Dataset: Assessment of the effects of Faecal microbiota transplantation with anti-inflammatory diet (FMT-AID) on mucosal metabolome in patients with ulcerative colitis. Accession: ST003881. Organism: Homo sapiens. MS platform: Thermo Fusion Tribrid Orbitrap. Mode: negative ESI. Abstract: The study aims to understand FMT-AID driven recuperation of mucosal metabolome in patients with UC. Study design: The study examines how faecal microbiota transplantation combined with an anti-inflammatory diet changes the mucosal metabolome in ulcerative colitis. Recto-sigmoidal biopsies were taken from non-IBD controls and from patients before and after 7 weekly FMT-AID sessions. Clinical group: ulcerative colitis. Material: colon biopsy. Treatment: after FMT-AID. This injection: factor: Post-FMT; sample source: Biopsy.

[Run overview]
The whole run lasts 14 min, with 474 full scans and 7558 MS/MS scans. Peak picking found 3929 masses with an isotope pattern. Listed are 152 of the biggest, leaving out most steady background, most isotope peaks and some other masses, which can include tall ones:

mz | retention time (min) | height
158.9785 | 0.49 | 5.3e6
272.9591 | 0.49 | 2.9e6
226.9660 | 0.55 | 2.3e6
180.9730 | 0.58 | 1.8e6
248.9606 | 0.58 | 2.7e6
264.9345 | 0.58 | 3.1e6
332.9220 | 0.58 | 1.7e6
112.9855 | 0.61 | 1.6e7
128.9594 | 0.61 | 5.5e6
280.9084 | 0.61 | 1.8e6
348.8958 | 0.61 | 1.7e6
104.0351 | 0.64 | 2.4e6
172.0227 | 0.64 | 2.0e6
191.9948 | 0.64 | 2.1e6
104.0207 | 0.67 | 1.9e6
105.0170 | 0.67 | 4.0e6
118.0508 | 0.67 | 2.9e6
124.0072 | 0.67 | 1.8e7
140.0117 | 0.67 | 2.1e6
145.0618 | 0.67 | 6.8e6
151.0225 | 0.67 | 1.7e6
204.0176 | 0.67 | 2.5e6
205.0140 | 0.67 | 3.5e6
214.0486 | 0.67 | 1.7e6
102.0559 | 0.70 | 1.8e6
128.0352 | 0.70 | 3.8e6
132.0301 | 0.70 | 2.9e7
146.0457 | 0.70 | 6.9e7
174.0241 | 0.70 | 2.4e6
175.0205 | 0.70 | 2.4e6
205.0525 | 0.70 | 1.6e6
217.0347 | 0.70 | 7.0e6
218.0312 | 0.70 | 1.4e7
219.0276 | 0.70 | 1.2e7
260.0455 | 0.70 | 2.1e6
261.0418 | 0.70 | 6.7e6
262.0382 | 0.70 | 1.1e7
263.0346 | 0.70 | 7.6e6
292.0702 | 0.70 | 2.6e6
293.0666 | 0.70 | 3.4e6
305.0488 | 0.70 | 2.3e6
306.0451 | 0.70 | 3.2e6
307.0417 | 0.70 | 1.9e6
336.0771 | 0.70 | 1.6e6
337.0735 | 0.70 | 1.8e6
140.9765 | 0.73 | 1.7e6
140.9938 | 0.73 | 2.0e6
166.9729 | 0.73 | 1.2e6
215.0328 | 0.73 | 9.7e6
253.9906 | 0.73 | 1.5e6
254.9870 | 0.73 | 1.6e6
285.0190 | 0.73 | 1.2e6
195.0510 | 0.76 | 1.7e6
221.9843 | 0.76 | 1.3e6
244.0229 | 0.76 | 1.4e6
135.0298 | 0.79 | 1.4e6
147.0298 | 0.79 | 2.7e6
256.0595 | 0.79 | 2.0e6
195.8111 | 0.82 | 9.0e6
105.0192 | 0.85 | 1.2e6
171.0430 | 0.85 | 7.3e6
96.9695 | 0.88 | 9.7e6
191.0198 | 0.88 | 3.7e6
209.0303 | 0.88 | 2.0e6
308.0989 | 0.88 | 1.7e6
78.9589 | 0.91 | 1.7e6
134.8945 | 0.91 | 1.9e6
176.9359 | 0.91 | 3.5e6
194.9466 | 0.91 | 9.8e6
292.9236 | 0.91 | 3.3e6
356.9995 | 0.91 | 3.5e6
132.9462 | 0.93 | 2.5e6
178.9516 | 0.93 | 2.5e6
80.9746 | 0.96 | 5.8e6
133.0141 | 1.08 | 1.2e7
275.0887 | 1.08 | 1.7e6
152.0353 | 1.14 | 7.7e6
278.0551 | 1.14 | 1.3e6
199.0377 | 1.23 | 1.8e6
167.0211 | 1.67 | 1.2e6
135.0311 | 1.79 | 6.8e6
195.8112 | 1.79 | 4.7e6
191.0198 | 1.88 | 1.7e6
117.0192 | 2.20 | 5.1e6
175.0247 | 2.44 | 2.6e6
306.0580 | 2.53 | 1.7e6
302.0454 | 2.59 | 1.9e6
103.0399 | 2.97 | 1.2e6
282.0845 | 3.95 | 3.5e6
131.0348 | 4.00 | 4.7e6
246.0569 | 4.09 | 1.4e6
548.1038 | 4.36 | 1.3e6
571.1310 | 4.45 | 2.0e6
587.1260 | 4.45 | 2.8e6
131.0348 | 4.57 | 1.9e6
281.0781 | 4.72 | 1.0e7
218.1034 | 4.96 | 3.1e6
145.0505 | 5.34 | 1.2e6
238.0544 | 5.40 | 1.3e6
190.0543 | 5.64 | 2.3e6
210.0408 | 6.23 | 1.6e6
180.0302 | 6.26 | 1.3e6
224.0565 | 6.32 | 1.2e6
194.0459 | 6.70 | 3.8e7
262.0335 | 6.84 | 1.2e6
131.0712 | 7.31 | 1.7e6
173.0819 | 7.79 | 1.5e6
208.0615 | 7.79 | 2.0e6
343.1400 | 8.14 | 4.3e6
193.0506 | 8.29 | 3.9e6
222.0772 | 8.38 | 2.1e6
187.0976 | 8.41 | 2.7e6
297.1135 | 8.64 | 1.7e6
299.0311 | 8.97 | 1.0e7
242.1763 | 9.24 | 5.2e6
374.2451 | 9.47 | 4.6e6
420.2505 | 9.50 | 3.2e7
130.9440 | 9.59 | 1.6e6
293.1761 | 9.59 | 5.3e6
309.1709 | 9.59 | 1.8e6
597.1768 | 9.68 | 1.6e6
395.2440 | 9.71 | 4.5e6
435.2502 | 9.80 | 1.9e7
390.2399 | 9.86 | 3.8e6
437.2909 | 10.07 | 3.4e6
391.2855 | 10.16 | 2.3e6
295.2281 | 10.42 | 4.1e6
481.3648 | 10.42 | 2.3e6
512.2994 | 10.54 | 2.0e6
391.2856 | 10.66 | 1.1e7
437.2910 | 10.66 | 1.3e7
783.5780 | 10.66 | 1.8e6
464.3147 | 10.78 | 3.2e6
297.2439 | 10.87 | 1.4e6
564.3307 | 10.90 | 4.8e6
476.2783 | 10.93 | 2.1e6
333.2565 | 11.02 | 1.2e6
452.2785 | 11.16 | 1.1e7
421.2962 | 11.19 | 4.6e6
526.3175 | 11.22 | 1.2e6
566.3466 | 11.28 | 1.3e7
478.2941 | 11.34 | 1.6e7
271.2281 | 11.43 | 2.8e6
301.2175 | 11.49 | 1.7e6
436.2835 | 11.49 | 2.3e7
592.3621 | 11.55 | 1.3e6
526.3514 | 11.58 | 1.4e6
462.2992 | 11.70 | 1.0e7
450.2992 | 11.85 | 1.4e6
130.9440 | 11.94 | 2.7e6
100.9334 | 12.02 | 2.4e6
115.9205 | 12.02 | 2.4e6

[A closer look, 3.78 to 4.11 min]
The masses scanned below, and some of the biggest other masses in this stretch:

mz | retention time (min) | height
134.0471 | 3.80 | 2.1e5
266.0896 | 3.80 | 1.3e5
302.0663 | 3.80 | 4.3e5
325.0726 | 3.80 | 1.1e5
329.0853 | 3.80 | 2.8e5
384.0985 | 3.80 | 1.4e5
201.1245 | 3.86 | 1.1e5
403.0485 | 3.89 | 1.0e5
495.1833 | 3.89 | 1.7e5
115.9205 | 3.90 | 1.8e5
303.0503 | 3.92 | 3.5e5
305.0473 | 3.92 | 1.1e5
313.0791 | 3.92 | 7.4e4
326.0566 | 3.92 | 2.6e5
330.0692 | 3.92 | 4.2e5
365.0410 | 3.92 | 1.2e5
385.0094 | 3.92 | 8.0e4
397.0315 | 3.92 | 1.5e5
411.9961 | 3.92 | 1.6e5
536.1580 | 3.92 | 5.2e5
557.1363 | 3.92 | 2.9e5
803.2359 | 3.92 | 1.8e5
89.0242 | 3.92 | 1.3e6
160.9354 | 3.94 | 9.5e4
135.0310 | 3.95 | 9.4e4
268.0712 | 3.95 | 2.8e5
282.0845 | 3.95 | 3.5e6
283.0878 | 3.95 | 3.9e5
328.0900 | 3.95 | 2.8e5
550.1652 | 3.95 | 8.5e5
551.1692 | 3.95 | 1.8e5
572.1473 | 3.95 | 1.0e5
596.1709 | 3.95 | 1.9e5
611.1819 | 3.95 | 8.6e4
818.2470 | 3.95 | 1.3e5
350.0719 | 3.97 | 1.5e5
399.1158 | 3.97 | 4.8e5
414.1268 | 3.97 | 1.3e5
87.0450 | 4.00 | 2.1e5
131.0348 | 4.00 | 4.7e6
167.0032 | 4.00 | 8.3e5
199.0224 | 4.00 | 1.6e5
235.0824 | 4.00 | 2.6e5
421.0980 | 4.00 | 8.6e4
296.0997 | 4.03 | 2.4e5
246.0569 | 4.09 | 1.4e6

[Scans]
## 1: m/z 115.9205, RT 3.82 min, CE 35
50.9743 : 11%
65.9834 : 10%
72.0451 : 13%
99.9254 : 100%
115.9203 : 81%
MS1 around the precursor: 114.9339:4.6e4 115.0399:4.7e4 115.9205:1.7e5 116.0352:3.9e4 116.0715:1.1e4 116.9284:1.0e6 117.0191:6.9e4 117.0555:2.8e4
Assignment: Likely inorganic or metal-containing ion.

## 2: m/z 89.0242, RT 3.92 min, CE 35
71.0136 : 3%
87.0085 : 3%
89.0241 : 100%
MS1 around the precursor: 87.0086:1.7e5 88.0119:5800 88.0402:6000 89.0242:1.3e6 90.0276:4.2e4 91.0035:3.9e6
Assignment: C3H5O3-; most likely C3H6O3 as [M-H]-. No structure assigned.
Peak assignments: 71.0136 = C3H3O2- | 89.0241 = C3H5O3- (precursor)
Chance of each structure for C3H6O3 [M-H]-: Lactic acid, CC(O)C(=O)O 0.49 | Dihydroxyacetone, O=C(CO)CO 0.08 | none of these 0.43

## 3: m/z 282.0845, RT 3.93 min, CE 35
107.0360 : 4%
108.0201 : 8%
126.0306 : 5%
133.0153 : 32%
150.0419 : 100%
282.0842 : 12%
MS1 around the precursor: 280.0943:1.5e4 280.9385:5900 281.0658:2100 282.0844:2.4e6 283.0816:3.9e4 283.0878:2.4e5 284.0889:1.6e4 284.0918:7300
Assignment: [M-H]-, C10H13N5O5, N=c1nc(O)c2ncn(C3OC(CO)C(O)C3O)c2[nH]1, Guanosine [level 2]. Class: Nucleosides, nucleotides, and analogues > Purine nucleosides.
Peak assignments: 107.0360 = C4H3N4- | 108.0201 = C4H2N3O- | 126.0306 = C4H4N3O2- | 150.0419 = C5H4N5O- | 282.0842 = C10H12N5O5- (precursor)

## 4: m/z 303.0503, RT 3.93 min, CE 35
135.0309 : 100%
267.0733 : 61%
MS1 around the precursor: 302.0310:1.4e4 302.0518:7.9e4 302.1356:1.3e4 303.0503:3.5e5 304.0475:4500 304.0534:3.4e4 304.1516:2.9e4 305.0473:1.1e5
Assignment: [M+Cl]- of C10H12N4O5, probably Inosine, O=c1nc[nH]c2c1ncn2C1OC(CO)C(O)C1O.
Peak assignments: 135.0309 = C5H3N4O- | 267.0733 = C10H11N4O5-
Chance of each structure for C10H12N4O5 [M+Cl]-: Inosine, O=c1nc[nH]c2c1ncn2C1OC(CO)C(O)C1O 0.78 | none of these 0.22

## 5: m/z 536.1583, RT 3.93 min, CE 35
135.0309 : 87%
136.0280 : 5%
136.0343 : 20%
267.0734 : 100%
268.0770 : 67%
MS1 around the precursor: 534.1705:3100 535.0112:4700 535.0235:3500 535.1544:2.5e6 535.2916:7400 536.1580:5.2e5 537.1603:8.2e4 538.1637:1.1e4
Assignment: The ion is C20H23N8O10-. The selected precursor is its M+1 isotope peak.

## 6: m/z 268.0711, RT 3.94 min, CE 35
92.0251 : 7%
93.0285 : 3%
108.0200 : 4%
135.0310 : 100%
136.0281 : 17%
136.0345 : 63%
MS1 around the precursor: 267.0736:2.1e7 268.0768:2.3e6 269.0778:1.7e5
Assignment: Not annotated. The spectrum may be mixed.

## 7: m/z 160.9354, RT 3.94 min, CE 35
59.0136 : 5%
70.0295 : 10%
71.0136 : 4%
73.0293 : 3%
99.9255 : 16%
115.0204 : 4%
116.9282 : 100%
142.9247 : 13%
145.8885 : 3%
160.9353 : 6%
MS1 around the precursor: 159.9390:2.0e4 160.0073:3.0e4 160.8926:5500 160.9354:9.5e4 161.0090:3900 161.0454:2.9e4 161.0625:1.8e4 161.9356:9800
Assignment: Reads as iron adduct ion (FeCH3N3OS-).

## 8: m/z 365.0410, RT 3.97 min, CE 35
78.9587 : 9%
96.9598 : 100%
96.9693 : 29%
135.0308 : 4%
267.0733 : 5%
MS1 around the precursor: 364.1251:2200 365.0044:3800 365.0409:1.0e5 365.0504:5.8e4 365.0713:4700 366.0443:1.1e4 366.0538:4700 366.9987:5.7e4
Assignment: Likely inorganic or metal-containing ion.

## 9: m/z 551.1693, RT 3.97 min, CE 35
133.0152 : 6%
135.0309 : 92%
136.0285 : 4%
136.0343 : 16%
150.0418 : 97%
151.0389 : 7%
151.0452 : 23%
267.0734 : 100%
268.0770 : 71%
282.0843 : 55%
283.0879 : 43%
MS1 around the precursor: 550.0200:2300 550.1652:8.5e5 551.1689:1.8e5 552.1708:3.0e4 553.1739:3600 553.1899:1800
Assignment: No annotation.

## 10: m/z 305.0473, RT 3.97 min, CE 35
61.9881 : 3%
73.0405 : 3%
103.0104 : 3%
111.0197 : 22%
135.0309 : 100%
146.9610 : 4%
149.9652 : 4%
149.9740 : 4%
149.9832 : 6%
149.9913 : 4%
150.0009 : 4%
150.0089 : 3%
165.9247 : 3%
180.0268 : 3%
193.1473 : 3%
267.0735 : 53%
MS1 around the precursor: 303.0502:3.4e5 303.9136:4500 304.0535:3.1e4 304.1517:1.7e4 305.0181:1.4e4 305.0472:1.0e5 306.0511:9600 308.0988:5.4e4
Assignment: [M+Cl]- of C10H12N4O5, probably Inosine, O=c1nc[nH]c2c1ncn2C1OC(CO)C(O)C1O. Class: Purine nucleosides. The selected precursor is its M+2 isotope peak.

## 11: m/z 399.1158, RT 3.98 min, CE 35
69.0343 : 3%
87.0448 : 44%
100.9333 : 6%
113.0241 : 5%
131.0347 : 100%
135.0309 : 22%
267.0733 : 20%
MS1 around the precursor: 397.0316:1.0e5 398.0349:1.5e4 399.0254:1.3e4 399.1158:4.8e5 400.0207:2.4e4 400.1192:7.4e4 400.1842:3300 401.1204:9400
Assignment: Formula only (level 4): C15H20N4O9, [M-H]-.
Peak assignments: 87.0448 = C4H7O2- | 113.0241 = C5H5O3- | 131.0347 = C5H7O4- | 135.0309 = C5H3N4O- | 267.0733 = C10H11N4O5-

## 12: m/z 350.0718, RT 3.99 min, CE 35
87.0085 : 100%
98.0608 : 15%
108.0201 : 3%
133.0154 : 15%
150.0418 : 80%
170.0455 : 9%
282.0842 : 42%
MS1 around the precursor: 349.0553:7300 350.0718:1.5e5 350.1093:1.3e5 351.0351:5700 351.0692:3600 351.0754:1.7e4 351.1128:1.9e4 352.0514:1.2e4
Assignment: Elutes with scan 3, and together they fit one molecule, C10H13N5O5, as [M-H]- there and [M-H+HCOONa]- here. Tentatively Guanosine, Nc1nc2c(ncn2C2OC(CO)C(O)C2O)c(=O)[nH]1 or a related isomer (C10H13N5O5, [M-H+HCOONa]-). Another ion of the same compound would help confirm this.
Peak assignments: 87.0085 = C3H3O3- | 98.0608 = C5H8NO- | 150.0418 = C5H4N5O- | 170.0455 = C7H8NO4- | 282.0842 = C10H12N5O5-

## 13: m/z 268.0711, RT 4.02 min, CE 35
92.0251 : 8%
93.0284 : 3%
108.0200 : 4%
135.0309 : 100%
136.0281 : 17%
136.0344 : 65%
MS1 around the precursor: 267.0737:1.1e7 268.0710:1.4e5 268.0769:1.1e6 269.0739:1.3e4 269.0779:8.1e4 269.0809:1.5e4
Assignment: Unassigned. The spectrum may be mixed.

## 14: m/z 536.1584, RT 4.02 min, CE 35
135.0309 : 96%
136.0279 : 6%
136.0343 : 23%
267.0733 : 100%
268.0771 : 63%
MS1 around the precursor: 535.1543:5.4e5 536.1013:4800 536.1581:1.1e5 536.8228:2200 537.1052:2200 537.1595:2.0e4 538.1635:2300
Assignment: The ion is C20H23N8O10-. The selected precursor is its M+1 isotope peak.

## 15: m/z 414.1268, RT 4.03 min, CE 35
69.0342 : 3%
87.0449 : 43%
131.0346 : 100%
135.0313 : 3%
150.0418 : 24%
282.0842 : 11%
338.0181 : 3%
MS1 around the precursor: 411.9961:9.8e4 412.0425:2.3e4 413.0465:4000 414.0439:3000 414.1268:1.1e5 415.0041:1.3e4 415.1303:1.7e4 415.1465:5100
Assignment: Best ion formula, uncertain: C15H20N5O9-.
Peak assignments: 87.0449 = C4H7O2- | 131.0346 = C5H7O4- | 150.0418 = C5H4N5O- | 282.0842 = C10H12N5O5-
Chance of each structure for C15H21N5O9 [M-H]-: Nc1nc2c(ncn2C2OC(CO)C(O)C2OC2OC(CO)C(O)C2O)c(=O)[nH]1 0.13 | Nc1nc2c(ncn2C2OC(CO)C(O)C2(O)C2OC(CO)C(O)C2O)c(=O)[nH]1 0.04 | O=c1[nH]c(NC2OC(CO)C(O)C2O)nc2c1ncn2C1(CO)CC(O)(CO)O1 0.03 | none of these 0.80

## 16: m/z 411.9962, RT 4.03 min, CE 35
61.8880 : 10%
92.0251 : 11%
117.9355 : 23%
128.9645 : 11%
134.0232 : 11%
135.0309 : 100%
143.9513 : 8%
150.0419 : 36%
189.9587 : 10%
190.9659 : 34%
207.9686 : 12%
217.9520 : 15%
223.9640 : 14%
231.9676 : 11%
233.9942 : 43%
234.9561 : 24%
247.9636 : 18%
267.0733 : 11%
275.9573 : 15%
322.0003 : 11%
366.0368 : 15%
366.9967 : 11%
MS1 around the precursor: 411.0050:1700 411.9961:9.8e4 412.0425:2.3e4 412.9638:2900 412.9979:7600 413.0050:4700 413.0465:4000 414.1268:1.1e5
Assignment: Unknown.

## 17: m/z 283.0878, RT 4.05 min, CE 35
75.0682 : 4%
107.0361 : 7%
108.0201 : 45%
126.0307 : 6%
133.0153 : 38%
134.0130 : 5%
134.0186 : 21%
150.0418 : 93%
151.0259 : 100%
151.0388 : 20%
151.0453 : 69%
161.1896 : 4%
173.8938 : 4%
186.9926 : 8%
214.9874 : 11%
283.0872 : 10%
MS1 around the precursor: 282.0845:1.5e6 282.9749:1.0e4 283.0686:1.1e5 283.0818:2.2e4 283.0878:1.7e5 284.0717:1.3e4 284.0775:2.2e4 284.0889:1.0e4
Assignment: Tentatively Guanosine, Nc1nc2c(ncn2C2OC(CO)C(O)C2O)c(=O)[nH]1 (C10H13N5O5, [M-H]-). Class: Purine nucleosides. The selected precursor is its M+1 isotope peak.

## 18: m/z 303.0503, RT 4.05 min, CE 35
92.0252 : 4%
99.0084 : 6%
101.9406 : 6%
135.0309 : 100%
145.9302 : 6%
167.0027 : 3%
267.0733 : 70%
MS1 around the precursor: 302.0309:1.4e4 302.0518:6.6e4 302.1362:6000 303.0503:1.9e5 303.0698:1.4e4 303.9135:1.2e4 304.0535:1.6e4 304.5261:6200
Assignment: [M+Cl]- of C10H12N4O5, probably Inosine, O=c1nc[nH]c2c1ncn2C1OC(CO)C(O)C1O.
Peak assignments: 92.0252 = C4H2N3- | 99.0084 = C4H3O3- | 135.0309 = C5H3N4O- | 267.0733 = C10H11N4O5-
Chance of each structure for C10H12N4O5 [M+Cl]-: Inosine, O=c1nc[nH]c2c1ncn2C1OC(CO)C(O)C1O 0.78 | none of these 0.22

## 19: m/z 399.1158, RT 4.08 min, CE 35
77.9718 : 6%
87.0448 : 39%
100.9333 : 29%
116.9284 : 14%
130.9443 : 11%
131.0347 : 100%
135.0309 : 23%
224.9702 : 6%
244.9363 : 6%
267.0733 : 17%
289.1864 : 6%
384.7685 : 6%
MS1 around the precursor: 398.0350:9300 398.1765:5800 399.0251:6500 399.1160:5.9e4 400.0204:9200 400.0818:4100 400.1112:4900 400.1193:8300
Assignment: Precursor loses C5H8O4 to 267.0733. Formula candidates: C15H19N4O9-, score 0.64. Top candidate: [M-H]- of C15H20N4O9. Under C15H19N4O9-: fragment formulas: 267.0733 C10H11N4O5-, 135.0309 C5H3N4O-, 131.0347 C5H7O4-, 87.0448 C4H7O2-.

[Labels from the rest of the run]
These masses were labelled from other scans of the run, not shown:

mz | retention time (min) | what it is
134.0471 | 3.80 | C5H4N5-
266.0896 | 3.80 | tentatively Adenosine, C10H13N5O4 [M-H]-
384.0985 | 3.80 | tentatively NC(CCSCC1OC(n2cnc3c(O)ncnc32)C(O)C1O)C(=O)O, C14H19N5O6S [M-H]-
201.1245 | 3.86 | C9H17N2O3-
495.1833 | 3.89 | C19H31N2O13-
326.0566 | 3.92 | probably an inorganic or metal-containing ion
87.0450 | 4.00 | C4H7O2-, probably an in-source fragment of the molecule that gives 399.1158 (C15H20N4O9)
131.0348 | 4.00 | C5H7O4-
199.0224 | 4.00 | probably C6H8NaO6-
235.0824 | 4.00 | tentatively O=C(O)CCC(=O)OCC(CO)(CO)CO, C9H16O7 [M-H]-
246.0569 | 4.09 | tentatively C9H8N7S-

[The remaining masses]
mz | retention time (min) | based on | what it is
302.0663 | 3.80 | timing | probably [M+Cl]- of the molecule that gives 266.0896 (tentatively Adenosine)
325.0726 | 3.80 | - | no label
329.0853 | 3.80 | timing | probably [M+NO3]- of the molecule that gives 266.0896 (tentatively Adenosine)
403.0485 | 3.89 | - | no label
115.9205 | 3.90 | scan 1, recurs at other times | probably an inorganic or metal-containing ion (perhaps background, or a peak's tail)
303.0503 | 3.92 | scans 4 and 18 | likely Inosine, C10H12N4O5 [M+Cl]-
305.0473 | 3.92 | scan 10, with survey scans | probably an isotope peak of 303.0503
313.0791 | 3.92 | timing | probably [M+HCOO]- of the molecule that gives 303.0503 (likely Inosine)
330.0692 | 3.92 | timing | probably [M+NO3]- of the molecule that gives 303.0503 (likely Inosine)
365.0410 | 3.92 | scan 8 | probably an inorganic or metal-containing ion
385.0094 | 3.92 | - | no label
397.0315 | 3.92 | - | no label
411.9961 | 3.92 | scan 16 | no label
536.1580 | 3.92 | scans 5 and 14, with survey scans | probably an isotope peak of 535.1544
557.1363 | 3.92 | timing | probably [2M+Na-2H]- of the molecule that gives 303.0503 (likely Inosine)
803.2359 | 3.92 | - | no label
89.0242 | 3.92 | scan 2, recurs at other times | probably C3H6O3 [M-H]- (perhaps background, or a peak's tail)
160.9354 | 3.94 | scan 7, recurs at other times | probably an iron adduct ion (perhaps background, or a peak's tail)
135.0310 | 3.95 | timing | probably an in-source fragment of the molecule that gives 303.0503 (likely Inosine)
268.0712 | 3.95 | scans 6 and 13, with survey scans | probably an isotope peak of 267.0736
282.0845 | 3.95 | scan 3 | putatively Guanosine, C10H13N5O5 [M-H]-
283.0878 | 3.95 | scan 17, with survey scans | probably an isotope peak of 282.0845
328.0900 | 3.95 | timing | probably [M+HCOO]- of the molecule that gives 282.0845 (putatively Guanosine)
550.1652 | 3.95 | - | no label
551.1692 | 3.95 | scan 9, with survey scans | probably an isotope peak of 550.1652
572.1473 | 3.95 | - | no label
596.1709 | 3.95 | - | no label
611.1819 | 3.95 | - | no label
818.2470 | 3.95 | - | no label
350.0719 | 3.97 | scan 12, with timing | probably [M-H+HCOONa]- of the molecule that gives 282.0845 (putatively Guanosine)
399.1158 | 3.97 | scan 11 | probably C15H20N4O9 [M-H]-
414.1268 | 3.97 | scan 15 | tentatively C15H20N5O9-
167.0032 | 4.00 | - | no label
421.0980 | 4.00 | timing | probably [M+Na-2H]- of the molecule that gives 399.1158 (C15H20N4O9)
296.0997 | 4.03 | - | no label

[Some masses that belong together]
- At 3.80 min, 3 masses probably come from one molecule, tentatively Adenosine (C10H13N5O4): 266.0896 [M-H]-, 302.0663 [M+Cl]- and 329.0853 [M+NO3]-.
- At 3.92 min, 5 masses probably come from one molecule, likely Inosine (C10H12N4O5): 303.0503 [M+Cl]-, 313.0791 [M+HCOO]-, 330.0692 [M+NO3]-, 557.1363 [2M+Na-2H]- and 135.0310 fragment.
- At 3.95 min, 3 masses probably come from one molecule, putatively Guanosine (C10H13N5O5): 282.0845 [M-H]-, 328.0900 [M+HCOO]- and 350.0719 [M-H+HCOONa]-.
- At 3.97 min, 3 masses probably come from one molecule, C15H20N4O9: 399.1158 [M-H]-, 421.0980 [M+Na-2H]- and 87.0450 fragment.